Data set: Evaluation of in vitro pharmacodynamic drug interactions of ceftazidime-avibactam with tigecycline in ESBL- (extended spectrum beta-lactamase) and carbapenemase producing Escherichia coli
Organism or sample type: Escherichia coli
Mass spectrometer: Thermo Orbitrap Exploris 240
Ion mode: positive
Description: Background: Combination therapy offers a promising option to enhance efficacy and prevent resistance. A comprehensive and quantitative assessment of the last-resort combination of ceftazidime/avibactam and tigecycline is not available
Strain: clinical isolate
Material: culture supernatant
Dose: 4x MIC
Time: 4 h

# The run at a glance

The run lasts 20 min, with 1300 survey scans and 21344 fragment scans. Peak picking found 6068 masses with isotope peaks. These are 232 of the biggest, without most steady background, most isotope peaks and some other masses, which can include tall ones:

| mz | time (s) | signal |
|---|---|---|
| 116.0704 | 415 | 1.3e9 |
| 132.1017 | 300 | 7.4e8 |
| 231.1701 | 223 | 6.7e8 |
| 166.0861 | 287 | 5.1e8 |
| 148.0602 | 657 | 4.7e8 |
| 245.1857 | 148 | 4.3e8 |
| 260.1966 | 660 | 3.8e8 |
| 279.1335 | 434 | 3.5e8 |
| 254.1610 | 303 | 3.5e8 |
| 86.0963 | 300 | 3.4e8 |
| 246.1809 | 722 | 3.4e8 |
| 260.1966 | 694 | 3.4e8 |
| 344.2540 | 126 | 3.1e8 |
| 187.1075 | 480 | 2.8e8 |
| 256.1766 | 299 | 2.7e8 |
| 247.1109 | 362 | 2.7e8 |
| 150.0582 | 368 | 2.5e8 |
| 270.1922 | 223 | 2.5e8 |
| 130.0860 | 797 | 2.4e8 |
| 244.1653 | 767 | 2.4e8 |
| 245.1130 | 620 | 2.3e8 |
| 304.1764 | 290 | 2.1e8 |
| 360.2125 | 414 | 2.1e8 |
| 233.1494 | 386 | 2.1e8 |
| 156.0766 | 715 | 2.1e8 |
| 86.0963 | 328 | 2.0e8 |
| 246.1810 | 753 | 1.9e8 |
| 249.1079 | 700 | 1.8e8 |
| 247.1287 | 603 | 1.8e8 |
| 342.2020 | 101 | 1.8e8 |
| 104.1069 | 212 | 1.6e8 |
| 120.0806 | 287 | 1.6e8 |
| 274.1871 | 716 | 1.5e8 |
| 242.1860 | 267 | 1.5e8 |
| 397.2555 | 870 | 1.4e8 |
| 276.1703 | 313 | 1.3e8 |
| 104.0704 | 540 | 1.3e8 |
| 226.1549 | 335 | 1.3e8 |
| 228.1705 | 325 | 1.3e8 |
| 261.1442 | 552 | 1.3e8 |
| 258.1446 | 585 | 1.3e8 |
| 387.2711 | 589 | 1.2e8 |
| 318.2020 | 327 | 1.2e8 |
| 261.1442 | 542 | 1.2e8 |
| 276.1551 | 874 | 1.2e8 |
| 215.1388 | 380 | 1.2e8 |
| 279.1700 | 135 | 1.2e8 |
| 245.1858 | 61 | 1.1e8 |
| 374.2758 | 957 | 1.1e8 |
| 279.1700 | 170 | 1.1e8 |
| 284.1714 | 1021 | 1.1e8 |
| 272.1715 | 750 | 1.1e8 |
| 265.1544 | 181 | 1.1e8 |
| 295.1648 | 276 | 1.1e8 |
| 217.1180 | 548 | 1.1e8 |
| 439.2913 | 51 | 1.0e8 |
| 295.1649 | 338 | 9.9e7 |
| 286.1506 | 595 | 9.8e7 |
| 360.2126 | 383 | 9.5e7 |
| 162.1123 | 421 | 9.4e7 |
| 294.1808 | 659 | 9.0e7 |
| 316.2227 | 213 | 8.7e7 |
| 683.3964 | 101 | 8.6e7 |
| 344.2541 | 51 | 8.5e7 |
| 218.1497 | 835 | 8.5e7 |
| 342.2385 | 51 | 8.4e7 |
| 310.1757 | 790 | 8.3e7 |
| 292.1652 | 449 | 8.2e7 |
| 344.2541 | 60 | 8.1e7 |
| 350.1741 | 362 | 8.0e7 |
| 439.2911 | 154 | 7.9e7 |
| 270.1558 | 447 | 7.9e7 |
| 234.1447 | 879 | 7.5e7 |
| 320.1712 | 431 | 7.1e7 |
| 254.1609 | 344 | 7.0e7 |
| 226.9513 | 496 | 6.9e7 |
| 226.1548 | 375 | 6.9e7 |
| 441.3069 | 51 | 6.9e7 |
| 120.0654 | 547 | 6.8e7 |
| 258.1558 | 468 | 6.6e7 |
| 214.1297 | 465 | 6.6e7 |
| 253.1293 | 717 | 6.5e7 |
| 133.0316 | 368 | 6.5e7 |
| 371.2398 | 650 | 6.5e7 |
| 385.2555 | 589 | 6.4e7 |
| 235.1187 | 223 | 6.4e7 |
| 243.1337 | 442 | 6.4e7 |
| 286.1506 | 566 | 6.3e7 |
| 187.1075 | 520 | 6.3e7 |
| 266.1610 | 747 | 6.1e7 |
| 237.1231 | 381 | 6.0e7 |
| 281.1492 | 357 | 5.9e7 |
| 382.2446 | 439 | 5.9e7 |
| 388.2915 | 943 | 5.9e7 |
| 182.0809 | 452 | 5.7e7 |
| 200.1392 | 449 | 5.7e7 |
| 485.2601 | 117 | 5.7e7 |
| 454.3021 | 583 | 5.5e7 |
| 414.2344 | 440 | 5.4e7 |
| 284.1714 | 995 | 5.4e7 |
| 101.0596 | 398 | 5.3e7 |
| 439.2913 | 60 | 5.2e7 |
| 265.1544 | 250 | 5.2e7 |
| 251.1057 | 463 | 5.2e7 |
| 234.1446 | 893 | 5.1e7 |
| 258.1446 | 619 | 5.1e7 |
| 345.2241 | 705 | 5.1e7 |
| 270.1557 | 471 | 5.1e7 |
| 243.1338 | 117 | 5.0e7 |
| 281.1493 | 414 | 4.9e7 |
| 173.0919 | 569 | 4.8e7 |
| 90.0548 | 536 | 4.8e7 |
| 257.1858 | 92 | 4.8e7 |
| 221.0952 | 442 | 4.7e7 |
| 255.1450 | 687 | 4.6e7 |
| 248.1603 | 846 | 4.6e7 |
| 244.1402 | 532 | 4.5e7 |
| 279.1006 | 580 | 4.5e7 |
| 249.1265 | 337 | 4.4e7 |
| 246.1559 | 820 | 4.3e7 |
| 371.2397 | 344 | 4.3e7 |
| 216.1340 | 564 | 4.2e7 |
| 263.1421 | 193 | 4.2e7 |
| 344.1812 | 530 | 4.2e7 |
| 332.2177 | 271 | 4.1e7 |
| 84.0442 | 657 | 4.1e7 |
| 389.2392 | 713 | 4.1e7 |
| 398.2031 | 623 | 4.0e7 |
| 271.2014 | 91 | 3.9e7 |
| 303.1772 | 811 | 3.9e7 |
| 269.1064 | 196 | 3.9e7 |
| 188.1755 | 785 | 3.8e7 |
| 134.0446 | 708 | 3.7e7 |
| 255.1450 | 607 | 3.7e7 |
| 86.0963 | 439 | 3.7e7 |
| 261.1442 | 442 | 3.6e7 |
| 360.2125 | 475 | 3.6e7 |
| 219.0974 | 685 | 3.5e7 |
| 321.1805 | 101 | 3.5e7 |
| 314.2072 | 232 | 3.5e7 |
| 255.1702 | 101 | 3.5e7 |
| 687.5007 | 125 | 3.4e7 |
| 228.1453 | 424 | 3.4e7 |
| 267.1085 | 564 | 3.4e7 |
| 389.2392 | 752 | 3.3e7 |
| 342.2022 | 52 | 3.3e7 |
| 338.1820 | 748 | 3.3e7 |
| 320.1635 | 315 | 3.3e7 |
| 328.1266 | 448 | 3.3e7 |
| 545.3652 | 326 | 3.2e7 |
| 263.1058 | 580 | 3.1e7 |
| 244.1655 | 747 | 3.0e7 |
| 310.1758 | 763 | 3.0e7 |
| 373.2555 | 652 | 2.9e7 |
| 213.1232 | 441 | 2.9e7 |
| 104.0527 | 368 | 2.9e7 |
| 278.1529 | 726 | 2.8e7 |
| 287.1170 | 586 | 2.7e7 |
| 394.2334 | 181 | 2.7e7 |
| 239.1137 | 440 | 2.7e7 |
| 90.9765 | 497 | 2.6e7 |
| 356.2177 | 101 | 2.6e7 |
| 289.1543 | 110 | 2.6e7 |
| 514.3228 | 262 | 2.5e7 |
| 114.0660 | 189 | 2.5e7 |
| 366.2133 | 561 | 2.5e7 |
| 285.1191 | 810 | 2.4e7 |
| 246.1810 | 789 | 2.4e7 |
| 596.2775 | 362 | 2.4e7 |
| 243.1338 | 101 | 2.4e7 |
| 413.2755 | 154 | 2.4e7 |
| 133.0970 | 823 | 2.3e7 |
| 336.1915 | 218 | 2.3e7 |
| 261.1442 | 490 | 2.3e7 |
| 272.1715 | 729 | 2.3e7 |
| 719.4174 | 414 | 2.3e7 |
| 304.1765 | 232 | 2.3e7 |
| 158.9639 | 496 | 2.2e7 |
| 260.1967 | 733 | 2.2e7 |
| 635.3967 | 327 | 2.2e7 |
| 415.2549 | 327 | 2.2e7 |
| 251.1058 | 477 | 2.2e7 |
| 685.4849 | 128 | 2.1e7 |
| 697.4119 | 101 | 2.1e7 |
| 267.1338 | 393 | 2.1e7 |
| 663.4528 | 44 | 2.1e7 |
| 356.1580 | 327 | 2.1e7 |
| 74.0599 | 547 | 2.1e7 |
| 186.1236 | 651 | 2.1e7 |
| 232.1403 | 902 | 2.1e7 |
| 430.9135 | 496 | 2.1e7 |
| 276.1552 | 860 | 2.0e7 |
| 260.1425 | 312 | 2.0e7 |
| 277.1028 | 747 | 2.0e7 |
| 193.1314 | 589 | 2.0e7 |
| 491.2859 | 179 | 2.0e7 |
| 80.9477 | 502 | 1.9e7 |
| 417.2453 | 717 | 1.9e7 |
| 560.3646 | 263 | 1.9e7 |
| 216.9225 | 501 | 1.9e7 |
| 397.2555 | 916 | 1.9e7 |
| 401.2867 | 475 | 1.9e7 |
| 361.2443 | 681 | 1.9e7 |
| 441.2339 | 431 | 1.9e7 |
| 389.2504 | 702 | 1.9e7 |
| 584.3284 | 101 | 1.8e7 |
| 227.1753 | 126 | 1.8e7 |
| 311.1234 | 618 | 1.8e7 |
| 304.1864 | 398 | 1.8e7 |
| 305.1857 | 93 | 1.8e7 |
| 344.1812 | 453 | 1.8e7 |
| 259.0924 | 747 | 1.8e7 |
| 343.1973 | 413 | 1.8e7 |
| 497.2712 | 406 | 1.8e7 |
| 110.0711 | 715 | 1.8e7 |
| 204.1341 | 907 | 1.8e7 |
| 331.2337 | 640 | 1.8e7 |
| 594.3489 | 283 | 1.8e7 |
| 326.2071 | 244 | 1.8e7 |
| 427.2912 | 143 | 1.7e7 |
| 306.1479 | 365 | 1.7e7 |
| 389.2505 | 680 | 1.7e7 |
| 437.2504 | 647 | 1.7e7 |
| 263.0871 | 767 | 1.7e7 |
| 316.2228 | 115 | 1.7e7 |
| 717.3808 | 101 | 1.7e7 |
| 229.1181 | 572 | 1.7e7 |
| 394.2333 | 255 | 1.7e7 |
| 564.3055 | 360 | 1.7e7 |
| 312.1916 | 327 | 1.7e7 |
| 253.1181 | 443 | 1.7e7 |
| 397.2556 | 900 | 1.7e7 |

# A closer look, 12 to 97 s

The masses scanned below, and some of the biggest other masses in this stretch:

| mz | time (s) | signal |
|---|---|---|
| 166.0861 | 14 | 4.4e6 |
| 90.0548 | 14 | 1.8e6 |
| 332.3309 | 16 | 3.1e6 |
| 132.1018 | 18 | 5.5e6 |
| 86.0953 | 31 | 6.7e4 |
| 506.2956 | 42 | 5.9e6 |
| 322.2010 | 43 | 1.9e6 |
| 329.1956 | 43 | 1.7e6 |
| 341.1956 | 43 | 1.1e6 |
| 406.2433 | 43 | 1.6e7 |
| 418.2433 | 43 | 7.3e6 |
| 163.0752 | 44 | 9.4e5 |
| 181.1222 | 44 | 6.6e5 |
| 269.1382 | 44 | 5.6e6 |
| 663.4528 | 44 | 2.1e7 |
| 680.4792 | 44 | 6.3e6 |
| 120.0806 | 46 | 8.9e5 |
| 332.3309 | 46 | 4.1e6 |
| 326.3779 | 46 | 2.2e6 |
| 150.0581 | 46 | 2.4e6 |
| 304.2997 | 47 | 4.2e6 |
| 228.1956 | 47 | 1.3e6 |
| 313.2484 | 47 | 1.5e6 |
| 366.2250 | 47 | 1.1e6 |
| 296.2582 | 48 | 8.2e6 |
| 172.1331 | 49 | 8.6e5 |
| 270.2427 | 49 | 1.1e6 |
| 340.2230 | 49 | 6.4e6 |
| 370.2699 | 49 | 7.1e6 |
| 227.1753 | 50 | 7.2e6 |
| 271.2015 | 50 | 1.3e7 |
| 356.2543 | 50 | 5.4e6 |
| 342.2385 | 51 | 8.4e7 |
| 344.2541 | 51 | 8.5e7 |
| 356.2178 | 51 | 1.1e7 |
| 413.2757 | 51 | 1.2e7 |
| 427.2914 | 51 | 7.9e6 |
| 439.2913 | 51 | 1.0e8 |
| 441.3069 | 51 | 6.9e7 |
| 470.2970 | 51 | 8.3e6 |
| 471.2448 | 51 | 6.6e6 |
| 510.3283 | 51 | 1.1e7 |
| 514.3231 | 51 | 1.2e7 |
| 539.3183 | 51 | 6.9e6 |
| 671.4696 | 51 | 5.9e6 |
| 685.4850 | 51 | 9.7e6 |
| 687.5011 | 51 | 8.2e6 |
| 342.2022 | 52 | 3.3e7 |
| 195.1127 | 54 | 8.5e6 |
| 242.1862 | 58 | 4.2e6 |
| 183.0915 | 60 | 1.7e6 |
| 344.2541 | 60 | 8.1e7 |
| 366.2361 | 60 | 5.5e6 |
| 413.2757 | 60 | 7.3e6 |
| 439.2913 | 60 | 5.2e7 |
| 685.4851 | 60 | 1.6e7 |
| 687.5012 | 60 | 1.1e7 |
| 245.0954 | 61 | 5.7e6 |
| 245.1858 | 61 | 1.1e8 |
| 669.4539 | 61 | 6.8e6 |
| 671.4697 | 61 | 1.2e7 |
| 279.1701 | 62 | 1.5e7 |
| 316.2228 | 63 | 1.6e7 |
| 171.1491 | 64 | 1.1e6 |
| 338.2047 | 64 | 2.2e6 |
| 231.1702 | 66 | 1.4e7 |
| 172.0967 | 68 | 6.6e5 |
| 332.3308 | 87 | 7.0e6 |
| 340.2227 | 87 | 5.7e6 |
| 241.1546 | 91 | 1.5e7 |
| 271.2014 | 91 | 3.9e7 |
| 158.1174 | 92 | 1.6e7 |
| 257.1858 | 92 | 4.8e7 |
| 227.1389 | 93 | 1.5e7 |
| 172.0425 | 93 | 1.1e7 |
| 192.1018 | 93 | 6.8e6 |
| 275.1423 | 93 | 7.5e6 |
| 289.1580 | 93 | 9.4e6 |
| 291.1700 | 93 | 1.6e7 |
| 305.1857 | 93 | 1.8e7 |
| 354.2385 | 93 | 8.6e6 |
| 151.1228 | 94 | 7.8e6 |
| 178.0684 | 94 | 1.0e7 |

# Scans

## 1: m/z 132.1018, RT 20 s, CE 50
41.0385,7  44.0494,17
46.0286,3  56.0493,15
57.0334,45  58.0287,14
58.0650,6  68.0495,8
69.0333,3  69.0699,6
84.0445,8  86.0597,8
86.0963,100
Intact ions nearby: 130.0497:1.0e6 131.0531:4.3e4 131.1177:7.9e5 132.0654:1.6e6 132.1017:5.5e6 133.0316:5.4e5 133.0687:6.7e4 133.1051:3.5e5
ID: The ion is C6H14NO2+. (p = 1.00).
Assigned peaks:
  41.0385 C3H5+
  44.0494 C2H6N+
  56.0493 C3H6N+
  57.0334 C3H5O+
  58.0287 C2H4NO+
  58.0650 C3H8N+
  68.0495 C4H6N+
  69.0699 C5H9+
  84.0445 C4H6NO+
  86.0597 C4H8NO+
  86.0963 C5H12N+

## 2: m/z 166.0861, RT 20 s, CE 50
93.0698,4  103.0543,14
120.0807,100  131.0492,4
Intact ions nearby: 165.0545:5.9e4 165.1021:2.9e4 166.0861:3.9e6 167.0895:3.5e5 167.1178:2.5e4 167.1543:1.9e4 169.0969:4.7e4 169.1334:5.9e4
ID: Putatively Phenylalanine (C9H11NO2, [M+H]+): C(N)(Cc1ccccc1)C(=O)O Stereochemistry is not determined. (Carboxylic acids and derivatives).
Assigned peaks:
  93.0698 C7H9+
  103.0543 C8H7+
  120.0807 C8H10N+
  131.0492 C9H7O+

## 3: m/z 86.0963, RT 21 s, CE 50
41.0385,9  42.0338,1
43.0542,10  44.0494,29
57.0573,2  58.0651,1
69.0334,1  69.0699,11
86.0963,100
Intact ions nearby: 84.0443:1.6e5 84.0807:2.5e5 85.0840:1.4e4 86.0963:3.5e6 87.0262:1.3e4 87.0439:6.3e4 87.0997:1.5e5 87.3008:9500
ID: The ion is C5H12N+. Possibly formed in the source. (p = 1.00).
Assigned peaks:
  41.0385 C3H5+
  42.0338 C2H4N+
  43.0542 C3H7+
  44.0494 C2H6N+
  69.0699 C5H9+
  86.0963 C5H12N+ precursor

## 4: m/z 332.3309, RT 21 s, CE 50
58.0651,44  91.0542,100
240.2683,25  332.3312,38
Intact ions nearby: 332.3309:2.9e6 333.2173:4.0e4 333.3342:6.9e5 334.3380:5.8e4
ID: The ion is C23H42N+. (p = 1.00). Class: Benzene and substituted derivatives.
Assigned peaks:
  58.0651 C3H8N+
  91.0542 C7H7+
  240.2683 C16H34N+
  332.3312 C23H42N+ precursor

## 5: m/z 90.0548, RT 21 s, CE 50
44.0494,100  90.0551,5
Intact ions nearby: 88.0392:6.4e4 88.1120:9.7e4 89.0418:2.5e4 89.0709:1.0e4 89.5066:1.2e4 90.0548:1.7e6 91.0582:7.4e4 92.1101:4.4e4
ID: The ion is C3H8NO2+. (p = 1.00).
Possible structures for C3H7NO2 [M+H]+ (probability):
  Alanine, CC(N)C(=O)O 5%
  beta-Alanine, NCCC(=O)O 5%
  Sarcosine, CNCC(=O)O 5%
  something else 85%
Assigned peaks:
  44.0494 C2H6N+
  90.0551 C3H8NO2+ precursor

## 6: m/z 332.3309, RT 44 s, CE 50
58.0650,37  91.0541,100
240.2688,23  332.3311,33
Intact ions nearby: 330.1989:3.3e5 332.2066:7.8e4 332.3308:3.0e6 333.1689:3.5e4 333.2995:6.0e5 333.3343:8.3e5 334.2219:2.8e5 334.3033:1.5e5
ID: Benzyl-dimethyl-tetradecylammonium, CCCCCCCCCCCCCC[N+](C)(C)Cc1ccccc1 or a close isomer (C23H42N, [M]+). (p = 0.97).
Assigned peaks:
  58.0650 C3H8N+
  91.0541 C7H7+
  240.2688 C16H34N+
  332.3311 C23H42N+ precursor

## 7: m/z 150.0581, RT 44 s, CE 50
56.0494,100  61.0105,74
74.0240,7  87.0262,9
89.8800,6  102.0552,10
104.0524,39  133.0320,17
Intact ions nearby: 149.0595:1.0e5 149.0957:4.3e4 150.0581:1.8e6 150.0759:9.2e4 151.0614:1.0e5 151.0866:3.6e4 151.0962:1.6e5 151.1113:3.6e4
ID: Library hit: Methionine; C5H11NO2S; [M+H]+; OC(=O)C(N)CCSC. (Organic acids and derivatives / Carboxylic acids and derivatives).
Assigned peaks:
  56.0494 C3H6N+
  61.0105 C2H5S+
  74.0240 C2H4NO2+
  87.0262 C4H7S+
  102.0552 C4H8NO2+
  104.0524 C4H10NS+
  133.0320 C5H9O2S+

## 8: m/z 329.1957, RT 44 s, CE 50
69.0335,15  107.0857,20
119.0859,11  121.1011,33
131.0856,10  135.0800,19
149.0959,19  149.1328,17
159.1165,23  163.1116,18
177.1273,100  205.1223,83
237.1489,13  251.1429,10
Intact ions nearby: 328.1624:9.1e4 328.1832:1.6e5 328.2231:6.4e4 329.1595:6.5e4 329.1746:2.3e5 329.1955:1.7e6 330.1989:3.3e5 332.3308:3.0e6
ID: Ion C17H29O6+, likely [M+H]+ of C17H28O6; structure open. (p = 0.94).
Assigned peaks:
  69.0335 C4H5O+
  107.0857 C8H11+
  119.0859 C9H11+
  121.1011 C9H13+
  131.0856 C10H11+
  135.0800 C9H11O+
  149.0959 C10H13O+
  149.1328 C11H17+
  159.1165 C12H15+
  163.1116 C11H15O+
  177.1273 C12H17O+
  237.1489 C14H21O3+

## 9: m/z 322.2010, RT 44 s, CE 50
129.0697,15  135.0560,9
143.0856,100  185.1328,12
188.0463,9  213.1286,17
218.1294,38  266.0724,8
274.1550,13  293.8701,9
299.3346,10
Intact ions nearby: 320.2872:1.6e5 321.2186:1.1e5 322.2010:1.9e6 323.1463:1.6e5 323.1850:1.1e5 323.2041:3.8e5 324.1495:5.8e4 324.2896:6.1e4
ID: Ion C18H28NO4+, likely [M+NH4]+ of C18H24O4; structure open. (p = 0.92).
Assigned peaks:
  129.0697 C10H9+
  143.0856 C11H11+
  185.1328 C14H17+
  218.1294 C14H18O2+•

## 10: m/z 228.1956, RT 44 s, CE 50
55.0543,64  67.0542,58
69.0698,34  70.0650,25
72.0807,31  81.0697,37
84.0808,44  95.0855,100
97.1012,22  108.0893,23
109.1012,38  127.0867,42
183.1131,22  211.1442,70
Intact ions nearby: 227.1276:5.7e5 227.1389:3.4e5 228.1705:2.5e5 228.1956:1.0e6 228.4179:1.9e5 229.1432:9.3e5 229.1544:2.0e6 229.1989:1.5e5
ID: The ion is C13H26NO2+. (p = 0.99).
Assigned peaks:
  55.0543 C4H7+
  67.0542 C5H7+
  69.0698 C5H9+
  81.0697 C6H9+
  95.0855 C7H11+
  97.1012 C7H13+
  109.1012 C8H13+

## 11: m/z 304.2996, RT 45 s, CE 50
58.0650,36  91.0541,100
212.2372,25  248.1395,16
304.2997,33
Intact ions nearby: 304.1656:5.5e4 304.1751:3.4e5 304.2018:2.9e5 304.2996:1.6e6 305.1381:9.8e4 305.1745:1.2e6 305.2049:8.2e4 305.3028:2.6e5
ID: The ion is C21H38N+. (p = 1.00). Class: Benzene and substituted derivatives.
Assigned peaks:
  58.0650 C3H8N+
  91.0541 C7H7+
  212.2372 C14H30N+
  304.2997 C21H38N+ precursor

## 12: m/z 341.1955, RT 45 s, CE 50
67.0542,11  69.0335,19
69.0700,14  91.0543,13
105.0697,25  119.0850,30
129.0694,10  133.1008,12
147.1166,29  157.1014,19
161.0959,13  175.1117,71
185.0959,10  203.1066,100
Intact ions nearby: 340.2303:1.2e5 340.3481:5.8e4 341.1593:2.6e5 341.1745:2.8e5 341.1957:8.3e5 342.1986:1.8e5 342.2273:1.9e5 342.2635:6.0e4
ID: Best ion formula, uncertain: C18H29O6+. (p = 0.62).
Assigned peaks:
  67.0542 C5H7+
  69.0335 C4H5O+
  69.0700 C5H9+
  91.0543 C7H7+
  105.0697 C8H9+
  119.0850 C9H11+
  129.0694 C10H9+
  133.1008 C10H13+
  147.1166 C11H15+
  157.1014 C12H13+
  161.0959 C11H13O+
  175.1117 C12H15O+
  185.0959 C13H13O+

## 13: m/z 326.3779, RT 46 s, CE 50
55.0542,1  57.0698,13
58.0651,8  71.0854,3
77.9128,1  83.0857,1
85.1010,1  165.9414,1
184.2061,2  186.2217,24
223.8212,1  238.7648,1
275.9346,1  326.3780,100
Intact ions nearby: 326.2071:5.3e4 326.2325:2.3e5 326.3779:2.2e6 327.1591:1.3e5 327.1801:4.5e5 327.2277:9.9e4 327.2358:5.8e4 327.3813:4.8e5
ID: The ion is C22H48N+. (p = 1.00). Class: Organonitrogen compounds.
Assigned peaks:
  55.0542 C4H7+
  57.0698 C4H9+
  58.0651 C3H8N+
  71.0854 C5H11+
  85.1010 C6H13+
  184.2061 C12H26N+
  186.2217 C12H28N+
  326.3780 C22H48N+ precursor

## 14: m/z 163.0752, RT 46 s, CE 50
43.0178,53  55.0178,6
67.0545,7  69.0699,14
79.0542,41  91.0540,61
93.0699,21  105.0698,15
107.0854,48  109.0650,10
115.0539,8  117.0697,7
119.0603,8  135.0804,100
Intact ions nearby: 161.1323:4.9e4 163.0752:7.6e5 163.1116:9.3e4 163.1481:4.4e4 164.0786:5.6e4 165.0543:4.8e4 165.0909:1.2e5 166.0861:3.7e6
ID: The ion is C10H11O2+. (p = 1.00).
Assigned peaks:
  43.0178 C2H3O+
  55.0178 C3H3O+
  67.0545 C5H7+
  79.0542 C6H7+
  91.0540 C7H7+
  93.0699 C7H9+
  105.0698 C8H9+
  107.0854 C8H11+
  109.0650 C7H9O+
  115.0539 C9H7+
  117.0697 C9H9+
  135.0804 C9H11O+

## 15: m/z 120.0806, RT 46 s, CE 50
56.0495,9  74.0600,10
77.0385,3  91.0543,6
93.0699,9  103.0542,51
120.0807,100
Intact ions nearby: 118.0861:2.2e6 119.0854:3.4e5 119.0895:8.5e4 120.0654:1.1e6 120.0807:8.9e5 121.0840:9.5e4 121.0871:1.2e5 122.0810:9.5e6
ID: The ion is C8H10N+. Possibly formed in the source. (p = 1.00).
Assigned peaks:
  56.0495 C3H6N+
  77.0385 C6H5+
  91.0543 C7H7+
  93.0699 C7H9+
  103.0542 C8H7+
  120.0807 C8H10N+ precursor

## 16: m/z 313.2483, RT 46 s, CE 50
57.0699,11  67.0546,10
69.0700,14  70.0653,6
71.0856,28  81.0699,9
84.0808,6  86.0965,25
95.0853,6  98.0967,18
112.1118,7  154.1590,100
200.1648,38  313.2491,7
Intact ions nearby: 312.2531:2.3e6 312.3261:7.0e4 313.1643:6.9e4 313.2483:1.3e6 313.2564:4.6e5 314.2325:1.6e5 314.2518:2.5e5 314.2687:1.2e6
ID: The ion is C17H33N2O3+. (p = 0.93). Class: Carboxylic acids and derivatives.
Assigned peaks:
  57.0699 C4H9+
  67.0546 C5H7+
  69.0700 C5H9+
  70.0653 C4H8N+
  71.0856 C5H11+
  81.0699 C6H9+
  84.0808 C5H10N+
  86.0965 C5H12N+
  95.0853 C7H11+
  98.0967 C6H12N+
  112.1118 C7H14N+
  154.1590 C10H20N+
  200.1648 C11H22NO2+
  313.2491 C17H33N2O3+ precursor

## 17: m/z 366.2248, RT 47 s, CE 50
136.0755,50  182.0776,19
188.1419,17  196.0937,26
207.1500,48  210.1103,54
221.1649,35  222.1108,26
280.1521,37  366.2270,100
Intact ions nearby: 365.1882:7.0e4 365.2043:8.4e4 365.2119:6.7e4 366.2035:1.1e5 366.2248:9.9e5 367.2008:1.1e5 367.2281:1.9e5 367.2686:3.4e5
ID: The ion is C18H33NNaO5+. This ion alone may not settle the call. (p = 0.97).
Assigned peaks:
  136.0755 C8H10NO+
  196.0937 C8H15NNaO3+
  210.1103 C9H17NNaO3+
  222.1108 C10H17NNaO3+
  280.1521 C13H23NNaO4+
  366.2270 C18H33NNaO5+ precursor

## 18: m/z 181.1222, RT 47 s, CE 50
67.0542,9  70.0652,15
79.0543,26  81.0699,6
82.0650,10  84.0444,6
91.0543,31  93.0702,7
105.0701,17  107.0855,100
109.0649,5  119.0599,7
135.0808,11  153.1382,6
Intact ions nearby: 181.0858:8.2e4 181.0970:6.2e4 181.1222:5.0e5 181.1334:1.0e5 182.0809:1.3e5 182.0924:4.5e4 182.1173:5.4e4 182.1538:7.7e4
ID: Formula only (level 4): ion C11H17O2+; adduct uncertain.
Assigned peaks:
  67.0542 C5H7+
  79.0543 C6H7+
  81.0699 C6H9+
  91.0543 C7H7+
  93.0702 C7H9+
  105.0701 C8H9+
  107.0855 C8H11+
  109.0649 C7H9O+
  135.0808 C9H11O+

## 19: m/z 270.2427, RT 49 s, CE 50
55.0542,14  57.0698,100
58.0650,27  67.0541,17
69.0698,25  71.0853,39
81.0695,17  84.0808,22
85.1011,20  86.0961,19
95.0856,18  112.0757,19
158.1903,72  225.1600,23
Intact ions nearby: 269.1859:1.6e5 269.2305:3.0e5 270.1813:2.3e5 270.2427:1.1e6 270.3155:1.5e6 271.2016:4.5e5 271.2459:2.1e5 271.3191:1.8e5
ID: The ion is C16H32NO2+. (p = 0.98).
Assigned peaks:
  55.0542 C4H7+
  57.0698 C4H9+
  58.0650 C3H8N+
  67.0541 C5H7+
  69.0698 C5H9+
  71.0853 C5H11+
  81.0695 C6H9+
  84.0808 C5H10N+
  85.1011 C6H13+
  86.0961 C5H12N+
  95.0856 C7H11+
  112.0757 C6H10NO+
  158.1903 C10H24N+

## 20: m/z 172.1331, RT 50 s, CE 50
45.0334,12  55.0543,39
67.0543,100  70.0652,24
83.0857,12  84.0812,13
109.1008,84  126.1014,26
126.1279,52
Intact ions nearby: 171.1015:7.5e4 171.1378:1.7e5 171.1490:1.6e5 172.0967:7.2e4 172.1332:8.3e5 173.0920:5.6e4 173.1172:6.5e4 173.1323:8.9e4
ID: The ion is C9H18NO2+. (p = 1.00).
Assigned peaks:
  45.0334 C2H5O+
  55.0543 C4H7+
  67.0543 C5H7+
  70.0652 C4H8N+
  83.0857 C6H11+
  84.0812 C5H10N+
  109.1008 C8H13+
  126.1279 C8H16N+

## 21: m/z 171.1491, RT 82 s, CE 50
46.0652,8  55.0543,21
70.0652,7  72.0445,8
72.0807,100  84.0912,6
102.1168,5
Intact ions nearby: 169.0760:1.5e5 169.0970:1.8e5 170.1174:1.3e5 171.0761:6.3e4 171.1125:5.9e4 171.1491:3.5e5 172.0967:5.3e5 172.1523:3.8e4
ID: The ion is C9H19N2O+. (p = 1.00). Class: Carboxylic acids and derivatives.
Assigned peaks:
  46.0652 C2H8N+
  55.0543 C4H7+
  70.0652 C4H8N+
  72.0445 C3H6NO+
  72.0807 C4H10N+

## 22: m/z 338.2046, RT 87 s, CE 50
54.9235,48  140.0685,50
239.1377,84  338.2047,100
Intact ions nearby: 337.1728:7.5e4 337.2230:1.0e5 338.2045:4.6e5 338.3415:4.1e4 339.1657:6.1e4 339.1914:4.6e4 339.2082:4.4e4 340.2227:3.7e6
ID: The ion is C15H29N3NaO4+. This scan alone may not settle the call.

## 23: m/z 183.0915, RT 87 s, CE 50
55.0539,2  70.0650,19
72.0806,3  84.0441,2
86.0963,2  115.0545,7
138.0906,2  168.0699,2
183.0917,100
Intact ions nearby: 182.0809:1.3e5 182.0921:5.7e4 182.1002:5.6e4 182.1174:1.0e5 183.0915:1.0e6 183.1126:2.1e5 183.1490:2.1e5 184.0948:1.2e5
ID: The ion is C12H11N2+.

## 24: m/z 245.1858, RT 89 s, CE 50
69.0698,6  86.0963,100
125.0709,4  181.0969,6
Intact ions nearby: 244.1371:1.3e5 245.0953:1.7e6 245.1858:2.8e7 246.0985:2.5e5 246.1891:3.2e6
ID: [M+H]+ of C12H24N2O3; a weak lead is H-Leu-Ile-OH, CCC(C)C(NC(=O)C(N)CC(C)C)C(=O)O or something close to it. (p = 0.57). Class: Carboxylic acids and derivatives.
Assigned peaks:
  69.0698 C5H9+
  86.0963 C5H12N+

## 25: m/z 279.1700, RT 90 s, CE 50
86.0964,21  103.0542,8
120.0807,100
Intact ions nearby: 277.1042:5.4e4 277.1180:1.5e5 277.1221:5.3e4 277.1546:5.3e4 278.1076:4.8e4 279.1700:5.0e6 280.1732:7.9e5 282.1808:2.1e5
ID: [M+H]+ of C15H22N2O3; a weak lead is H-Phe-Leu-OH, CC(C)CC(NC(=O)C(N)Cc1ccccc1)C(=O)O or something close to it. (p = 0.55). Class: Carboxylic acids and derivatives.
Assigned peaks:
  86.0964 C5H12N+
  103.0542 C8H7+
  120.0807 C8H10N+

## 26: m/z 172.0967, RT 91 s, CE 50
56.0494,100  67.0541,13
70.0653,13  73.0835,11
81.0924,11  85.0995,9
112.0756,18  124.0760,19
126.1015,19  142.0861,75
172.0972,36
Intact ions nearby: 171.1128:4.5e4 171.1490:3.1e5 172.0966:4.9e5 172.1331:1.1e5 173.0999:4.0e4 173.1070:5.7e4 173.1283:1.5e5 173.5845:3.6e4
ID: The ion is C8H14NO3+. (p = 1.00).
Assigned peaks:
  56.0494 C3H6N+
  67.0541 C5H7+
  70.0653 C4H8N+
  112.0756 C6H10NO+
  124.0760 C7H10NO+
  142.0861 C7H12NO2+
  172.0972 C8H14NO3+ precursor

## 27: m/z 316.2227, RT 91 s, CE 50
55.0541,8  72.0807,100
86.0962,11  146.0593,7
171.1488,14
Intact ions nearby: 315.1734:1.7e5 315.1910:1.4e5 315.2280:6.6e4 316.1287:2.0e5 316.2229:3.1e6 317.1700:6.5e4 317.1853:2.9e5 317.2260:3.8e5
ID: [M+H]+ of C15H29N3O4; probably CC(C)C(N)C(=O)NC(C(=O)NC(C(=O)O)C(C)C)C(C)C or a near isomer. (p = 0.77). Class: Polypeptides.
Assigned peaks:
  55.0541 C4H7+
  72.0807 C4H10N+
  86.0962 C5H12N+
  146.0593 C9H8NO+
  171.1488 C9H19N2O+

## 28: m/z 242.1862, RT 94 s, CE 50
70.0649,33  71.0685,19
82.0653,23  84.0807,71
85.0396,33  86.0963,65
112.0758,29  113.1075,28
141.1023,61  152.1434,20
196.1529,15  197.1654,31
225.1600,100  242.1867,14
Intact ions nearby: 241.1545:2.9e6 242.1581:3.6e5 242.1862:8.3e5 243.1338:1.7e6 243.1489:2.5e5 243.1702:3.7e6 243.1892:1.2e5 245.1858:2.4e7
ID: Ion C12H24N3O2+, likely [M+H]+ of C12H23N3O2; structure open. (p = 0.72).
Possible structures for C12H23N3O2 [M+H]+ (probability):
  3-(4-aminobutyl)-6-(2-methylpropyl)piperazine-2,5-dione, CC(C)CC1NC(=O)C(CCCCN)NC1=O 34%
  3-(4-aminobutyl)-6-[(2S)-butan-2-yl]piperazine-2,5-dione, CCC(C)C1NC(=O)C(CCCCN)NC1=O (in silico) 12%
  something else 54%
Assigned peaks:
  70.0649 C4H8N+
  82.0653 C5H8N+
  84.0807 C5H10N+
  85.0396 C3H5N2O+
  86.0963 C5H12N+
  112.0758 C6H10NO+
  113.1075 C6H13N2+
  141.1023 C7H13N2O+
  152.1434 C10H18N+
  197.1654 C11H21N2O+
  225.1600 C12H21N2O2+
  242.1867 C12H24N3O2+ precursor

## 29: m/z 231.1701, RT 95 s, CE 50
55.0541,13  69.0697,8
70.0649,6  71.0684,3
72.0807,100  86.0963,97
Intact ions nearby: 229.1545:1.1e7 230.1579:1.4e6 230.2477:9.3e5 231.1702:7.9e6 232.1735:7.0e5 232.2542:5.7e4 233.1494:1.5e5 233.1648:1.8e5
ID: Level 3: C11H22N2O3 | [M+H]+ | ValylIsoleucine or isomer | CCC(C)C(NC(=O)C(N)C(C)C)C(=O)O The spectrum does not separate it from Leucylvaline (CC(C)CC(N)C(=O)NC(C(=O)O)C(C)C). Belongs to Organic acids and derivatives / Carboxylic acids and derivatives.
Assigned peaks:
  55.0541 C4H7+
  70.0649 C4H8N+
  72.0807 C4H10N+
  86.0963 C5H12N+

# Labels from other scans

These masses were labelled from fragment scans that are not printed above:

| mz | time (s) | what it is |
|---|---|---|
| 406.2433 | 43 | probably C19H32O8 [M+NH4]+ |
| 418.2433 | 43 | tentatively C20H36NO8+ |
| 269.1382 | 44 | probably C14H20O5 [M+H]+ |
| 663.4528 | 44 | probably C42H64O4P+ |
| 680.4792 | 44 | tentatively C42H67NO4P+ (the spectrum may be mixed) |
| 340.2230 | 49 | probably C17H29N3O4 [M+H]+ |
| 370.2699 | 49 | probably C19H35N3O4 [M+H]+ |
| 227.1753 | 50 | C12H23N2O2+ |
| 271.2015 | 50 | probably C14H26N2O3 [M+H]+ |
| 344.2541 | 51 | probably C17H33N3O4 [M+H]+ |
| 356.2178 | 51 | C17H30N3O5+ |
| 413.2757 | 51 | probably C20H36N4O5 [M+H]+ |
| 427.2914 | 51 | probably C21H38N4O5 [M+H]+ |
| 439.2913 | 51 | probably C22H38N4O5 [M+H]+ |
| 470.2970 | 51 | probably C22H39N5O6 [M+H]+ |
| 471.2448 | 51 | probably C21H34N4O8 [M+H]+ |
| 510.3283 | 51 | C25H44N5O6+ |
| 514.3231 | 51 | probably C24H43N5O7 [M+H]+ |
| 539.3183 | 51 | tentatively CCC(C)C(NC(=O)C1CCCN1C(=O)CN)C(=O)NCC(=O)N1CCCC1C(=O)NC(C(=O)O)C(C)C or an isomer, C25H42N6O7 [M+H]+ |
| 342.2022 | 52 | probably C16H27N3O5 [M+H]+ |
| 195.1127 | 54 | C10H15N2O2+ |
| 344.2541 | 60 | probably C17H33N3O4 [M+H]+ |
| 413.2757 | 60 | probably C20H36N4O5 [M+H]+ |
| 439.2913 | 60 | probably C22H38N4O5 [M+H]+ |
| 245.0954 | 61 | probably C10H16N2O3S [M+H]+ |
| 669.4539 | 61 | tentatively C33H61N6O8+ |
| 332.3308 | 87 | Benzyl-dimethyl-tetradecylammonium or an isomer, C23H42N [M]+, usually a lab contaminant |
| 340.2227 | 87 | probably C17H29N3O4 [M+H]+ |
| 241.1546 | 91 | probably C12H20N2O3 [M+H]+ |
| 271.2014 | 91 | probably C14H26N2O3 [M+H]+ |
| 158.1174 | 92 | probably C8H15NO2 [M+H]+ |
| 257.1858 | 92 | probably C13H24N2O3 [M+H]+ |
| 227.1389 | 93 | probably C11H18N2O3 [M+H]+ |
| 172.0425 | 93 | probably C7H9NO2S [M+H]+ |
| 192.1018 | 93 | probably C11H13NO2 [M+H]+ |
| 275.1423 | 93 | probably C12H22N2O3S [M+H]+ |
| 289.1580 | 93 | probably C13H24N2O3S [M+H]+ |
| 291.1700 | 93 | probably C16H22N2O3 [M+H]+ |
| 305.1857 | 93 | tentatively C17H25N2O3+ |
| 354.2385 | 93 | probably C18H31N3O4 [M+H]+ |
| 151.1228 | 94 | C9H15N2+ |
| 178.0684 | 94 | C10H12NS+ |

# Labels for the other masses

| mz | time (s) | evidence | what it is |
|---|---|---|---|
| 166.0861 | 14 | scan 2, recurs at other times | putatively Phenylalanine, C9H11NO2 [M+H]+ (perhaps background, or a peak's tail) |
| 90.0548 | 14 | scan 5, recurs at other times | C3H8NO2+ (perhaps background, or a peak's tail) |
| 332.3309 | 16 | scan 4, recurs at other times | C23H42N+ (perhaps background, or a peak's tail) |
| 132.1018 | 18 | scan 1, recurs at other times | C6H14NO2+ (perhaps background, or a peak's tail) |
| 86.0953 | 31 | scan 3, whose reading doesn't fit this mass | no label |
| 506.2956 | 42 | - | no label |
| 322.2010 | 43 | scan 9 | probably C18H24O4 [M+NH4]+ |
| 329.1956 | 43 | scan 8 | probably C17H28O6 [M+H]+ |
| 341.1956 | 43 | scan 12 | tentatively C18H29O6+ |
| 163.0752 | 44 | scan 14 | C10H11O2+ |
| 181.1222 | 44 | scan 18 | C11H17O2+ |
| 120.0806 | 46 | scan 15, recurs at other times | C8H10N+ (perhaps background, or a peak's tail) |
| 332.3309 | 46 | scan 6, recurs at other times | Benzyl-dimethyl-tetradecylammonium or an isomer, C23H42N [M]+, usually a lab contaminant (perhaps background, or a peak's tail) |
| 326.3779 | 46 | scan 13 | C22H48N+ |
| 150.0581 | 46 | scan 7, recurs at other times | putatively Methionine, C5H11NO2S [M+H]+ (perhaps background, or a peak's tail) |
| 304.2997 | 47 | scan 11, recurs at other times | C21H38N+ (perhaps background, or a peak's tail) |
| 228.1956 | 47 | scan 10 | C13H26NO2+ |
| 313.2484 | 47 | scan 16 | C17H33N2O3+ |
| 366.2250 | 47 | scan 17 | probably C18H33NNaO5+ |
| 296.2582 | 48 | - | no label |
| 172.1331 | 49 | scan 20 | C9H18NO2+ |
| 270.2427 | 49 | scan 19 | C16H32NO2+ |
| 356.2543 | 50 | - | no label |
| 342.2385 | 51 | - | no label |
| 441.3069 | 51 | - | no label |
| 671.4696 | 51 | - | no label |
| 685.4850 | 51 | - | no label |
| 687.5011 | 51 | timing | probably [2M+H]+ of the molecule that gives 344.2541 (C17H33N3O4) |
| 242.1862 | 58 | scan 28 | probably C12H23N3O2 [M+H]+ |
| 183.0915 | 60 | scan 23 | probably C12H11N2+ |
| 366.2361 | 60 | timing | probably [M+Na]+ of the molecule that gives 344.2541 (C17H33N3O4) |
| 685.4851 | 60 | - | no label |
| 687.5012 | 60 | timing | probably [2M+H]+ of the molecule that gives 344.2541 (C17H33N3O4) |
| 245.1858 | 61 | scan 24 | tentatively H-Leu-Ile-OH or an isomer, C12H24N2O3 [M+H]+ |
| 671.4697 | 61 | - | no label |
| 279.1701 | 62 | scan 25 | tentatively H-Phe-Leu-OH or an isomer, C15H22N2O3 [M+H]+ |
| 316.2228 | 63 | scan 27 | likely CC(C)C(N)C(=O)NC(C(=O)NC(C(=O)O)C(C)C)C(C)C or an isomer, C15H29N3O4 [M+H]+ |
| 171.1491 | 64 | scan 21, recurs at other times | C9H19N2O+ (perhaps background, or a peak's tail) |
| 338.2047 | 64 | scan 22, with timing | probably [M+Na]+ of the molecule that gives 316.2228 (likely CC(C)C(N)C(=O)NC(C(=O)NC(C(=O)O)C(C)C)C(C)C or an isomer) |
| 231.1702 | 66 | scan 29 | tentatively ValylIsoleucine or an isomer, C11H22N2O3 [M+H]+ |
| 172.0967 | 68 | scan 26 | C8H14NO3+ |

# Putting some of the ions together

- At 51 s, 2 masses probably come from one molecule, C17H33N3O4: 344.2541 [M+H]+ and 687.5011 [2M+H]+.
- At 60 s, 3 masses probably come from one molecule, C17H33N3O4: 344.2541 [M+H]+, 366.2361 [M+Na]+ and 687.5012 [2M+H]+.
- At 63 s, 2 masses probably come from one molecule, likely CC(C)C(N)C(=O)NC(C(=O)NC(C(=O)O)C(C)C)C(C)C or an isomer (C15H29N3O4): 316.2228 [M+H]+ and 338.2047 [M+Na]+.